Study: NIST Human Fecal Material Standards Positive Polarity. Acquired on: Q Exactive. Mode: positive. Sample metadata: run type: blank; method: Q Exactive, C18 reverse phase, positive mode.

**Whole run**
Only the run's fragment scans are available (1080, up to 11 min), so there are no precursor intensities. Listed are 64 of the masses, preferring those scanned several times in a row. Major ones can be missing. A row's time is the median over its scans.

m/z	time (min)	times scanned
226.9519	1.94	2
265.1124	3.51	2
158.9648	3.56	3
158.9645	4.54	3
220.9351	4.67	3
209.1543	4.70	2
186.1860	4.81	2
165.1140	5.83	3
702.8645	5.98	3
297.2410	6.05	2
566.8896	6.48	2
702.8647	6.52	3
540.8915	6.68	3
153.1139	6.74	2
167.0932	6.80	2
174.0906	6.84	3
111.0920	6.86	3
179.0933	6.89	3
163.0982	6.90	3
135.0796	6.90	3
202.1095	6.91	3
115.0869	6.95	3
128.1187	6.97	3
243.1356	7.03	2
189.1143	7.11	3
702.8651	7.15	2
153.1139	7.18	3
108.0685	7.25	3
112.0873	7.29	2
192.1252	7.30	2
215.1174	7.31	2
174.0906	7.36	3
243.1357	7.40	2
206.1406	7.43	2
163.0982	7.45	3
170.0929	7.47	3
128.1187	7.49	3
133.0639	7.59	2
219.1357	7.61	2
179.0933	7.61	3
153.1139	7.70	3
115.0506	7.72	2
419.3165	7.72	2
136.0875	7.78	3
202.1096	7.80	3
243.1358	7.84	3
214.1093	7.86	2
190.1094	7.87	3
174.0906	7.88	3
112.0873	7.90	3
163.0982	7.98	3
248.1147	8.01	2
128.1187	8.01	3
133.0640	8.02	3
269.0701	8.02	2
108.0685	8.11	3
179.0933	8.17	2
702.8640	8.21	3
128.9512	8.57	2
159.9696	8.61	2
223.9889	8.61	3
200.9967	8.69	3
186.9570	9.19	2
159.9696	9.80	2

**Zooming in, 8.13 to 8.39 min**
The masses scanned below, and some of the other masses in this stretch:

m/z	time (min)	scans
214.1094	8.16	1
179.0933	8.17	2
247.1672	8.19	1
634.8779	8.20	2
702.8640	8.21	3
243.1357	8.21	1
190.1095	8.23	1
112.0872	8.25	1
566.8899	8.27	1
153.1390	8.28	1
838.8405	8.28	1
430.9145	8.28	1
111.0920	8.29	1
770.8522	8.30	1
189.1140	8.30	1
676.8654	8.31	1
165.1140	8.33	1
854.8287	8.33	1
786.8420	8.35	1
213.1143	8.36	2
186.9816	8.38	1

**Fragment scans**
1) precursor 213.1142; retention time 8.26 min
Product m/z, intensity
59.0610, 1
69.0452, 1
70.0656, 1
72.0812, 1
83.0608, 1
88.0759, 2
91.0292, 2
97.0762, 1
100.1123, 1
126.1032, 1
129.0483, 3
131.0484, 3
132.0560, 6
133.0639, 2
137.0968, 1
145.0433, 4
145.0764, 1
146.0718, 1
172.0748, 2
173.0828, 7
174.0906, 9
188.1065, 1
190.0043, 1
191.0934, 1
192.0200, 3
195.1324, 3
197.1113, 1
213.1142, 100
Best ion formula, uncertain: C12H13N4+. This ion alone may not settle the call. Confidence 0.66.
Peak formulas, by exact mass: 59.0610: C2H7N2+; 69.0452: C3H5N2+; 70.0656: C4H8N+; 83.0608: C4H7N2+; 91.0292: C5H3N2+; 97.0762: C5H9N2+; 131.0484: C7H5N3+•; 132.0560: C7H6N3+; 133.0639: C7H7N3+•; 145.0764: C9H9N2+; 146.0718: C8H8N3+; 172.0748: C9H8N4+•; 173.0828: C9H9N4+; 174.0906: C9H10N4+•; 188.1065: C10H12N4+•; 213.1142: precursor

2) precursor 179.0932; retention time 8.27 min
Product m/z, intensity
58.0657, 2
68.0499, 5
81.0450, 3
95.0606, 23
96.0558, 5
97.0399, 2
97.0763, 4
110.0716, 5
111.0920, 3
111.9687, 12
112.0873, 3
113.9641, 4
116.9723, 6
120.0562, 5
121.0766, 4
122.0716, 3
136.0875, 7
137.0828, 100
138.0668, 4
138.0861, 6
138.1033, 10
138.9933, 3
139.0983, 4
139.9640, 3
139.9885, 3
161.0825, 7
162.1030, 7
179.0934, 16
Likely formula C8H10N4O ([M+H]+, ion C8H11N4O+). A better scan would help confirm this. Confidence 0.79.
Peak formulas, by exact mass: 68.0499: C4H6N+; 95.0606: C5H7N2+; 96.0558: C4H6N3+; 110.0716: C5H8N3+; 120.0562: C6H6N3+; 121.0766: C7H9N2+; 136.0875: C7H10N3+; 137.0828: C6H9N4+; 161.0825: C8H9N4+; 179.0934: precursor

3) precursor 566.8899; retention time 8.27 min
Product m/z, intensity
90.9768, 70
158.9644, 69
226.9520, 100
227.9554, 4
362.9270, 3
Likely salt cluster ion. Confidence 0.80.

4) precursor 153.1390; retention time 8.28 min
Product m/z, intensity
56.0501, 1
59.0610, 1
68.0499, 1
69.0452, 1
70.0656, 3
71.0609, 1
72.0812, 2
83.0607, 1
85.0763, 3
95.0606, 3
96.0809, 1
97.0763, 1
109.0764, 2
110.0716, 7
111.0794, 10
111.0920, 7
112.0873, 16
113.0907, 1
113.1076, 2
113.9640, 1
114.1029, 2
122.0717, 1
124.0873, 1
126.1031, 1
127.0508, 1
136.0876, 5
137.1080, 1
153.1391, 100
Best ion formula, uncertain: C9H17N2+.

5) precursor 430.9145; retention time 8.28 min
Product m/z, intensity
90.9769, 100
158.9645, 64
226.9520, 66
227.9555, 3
Likely salt cluster ion. Confidence 0.84.

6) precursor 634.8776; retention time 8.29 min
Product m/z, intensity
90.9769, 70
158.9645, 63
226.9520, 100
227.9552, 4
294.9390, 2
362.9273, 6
Likely salt cluster ion. Confidence 0.80.

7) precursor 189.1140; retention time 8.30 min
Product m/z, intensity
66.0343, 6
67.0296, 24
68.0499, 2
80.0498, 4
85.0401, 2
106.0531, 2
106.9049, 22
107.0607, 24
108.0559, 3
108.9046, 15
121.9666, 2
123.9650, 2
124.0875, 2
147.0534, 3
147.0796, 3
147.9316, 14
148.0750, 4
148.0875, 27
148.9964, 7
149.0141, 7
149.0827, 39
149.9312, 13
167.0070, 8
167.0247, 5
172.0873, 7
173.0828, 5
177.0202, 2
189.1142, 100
Best ion formula, uncertain: C10H13N4+. Confidence 0.69.
Peak formulas, by exact mass: 66.0343: C4H4N+; 67.0296: C3H3N2+; 68.0499: C4H6N+; 80.0498: C5H6N+; 107.0607: C6H7N2+; 108.0559: C5H6N3+; 124.0875: C6H10N3+; 148.0875: C8H10N3+; 149.0827: C7H9N4+; 172.0873: C10H10N3+; 173.0828: C9H9N4+; 189.1142: precursor

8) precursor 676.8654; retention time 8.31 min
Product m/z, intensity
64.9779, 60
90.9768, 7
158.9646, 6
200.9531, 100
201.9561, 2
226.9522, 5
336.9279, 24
Likely inorganic or metal-containing ion. Confidence 0.80.

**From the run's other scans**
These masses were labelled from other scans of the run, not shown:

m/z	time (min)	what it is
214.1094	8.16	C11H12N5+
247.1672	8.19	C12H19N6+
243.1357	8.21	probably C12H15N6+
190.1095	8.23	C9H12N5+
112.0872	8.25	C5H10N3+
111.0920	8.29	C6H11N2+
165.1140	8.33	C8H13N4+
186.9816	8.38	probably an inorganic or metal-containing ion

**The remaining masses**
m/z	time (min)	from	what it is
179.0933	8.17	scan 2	probably C8H10N4O [M+H]+
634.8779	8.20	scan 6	probably a salt cluster ion
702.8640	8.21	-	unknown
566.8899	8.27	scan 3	probably a salt cluster ion
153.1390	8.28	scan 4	tentatively C9H17N2+
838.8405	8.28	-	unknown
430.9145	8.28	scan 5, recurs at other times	probably a salt cluster ion (perhaps background, or a peak's tail)
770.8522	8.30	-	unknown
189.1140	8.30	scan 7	tentatively C10H13N4+
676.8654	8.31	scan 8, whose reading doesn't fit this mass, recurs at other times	unknown (perhaps background, or a peak's tail)
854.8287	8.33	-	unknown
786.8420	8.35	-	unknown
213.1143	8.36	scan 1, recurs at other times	tentatively C12H13N4+ (perhaps background, or a peak's tail)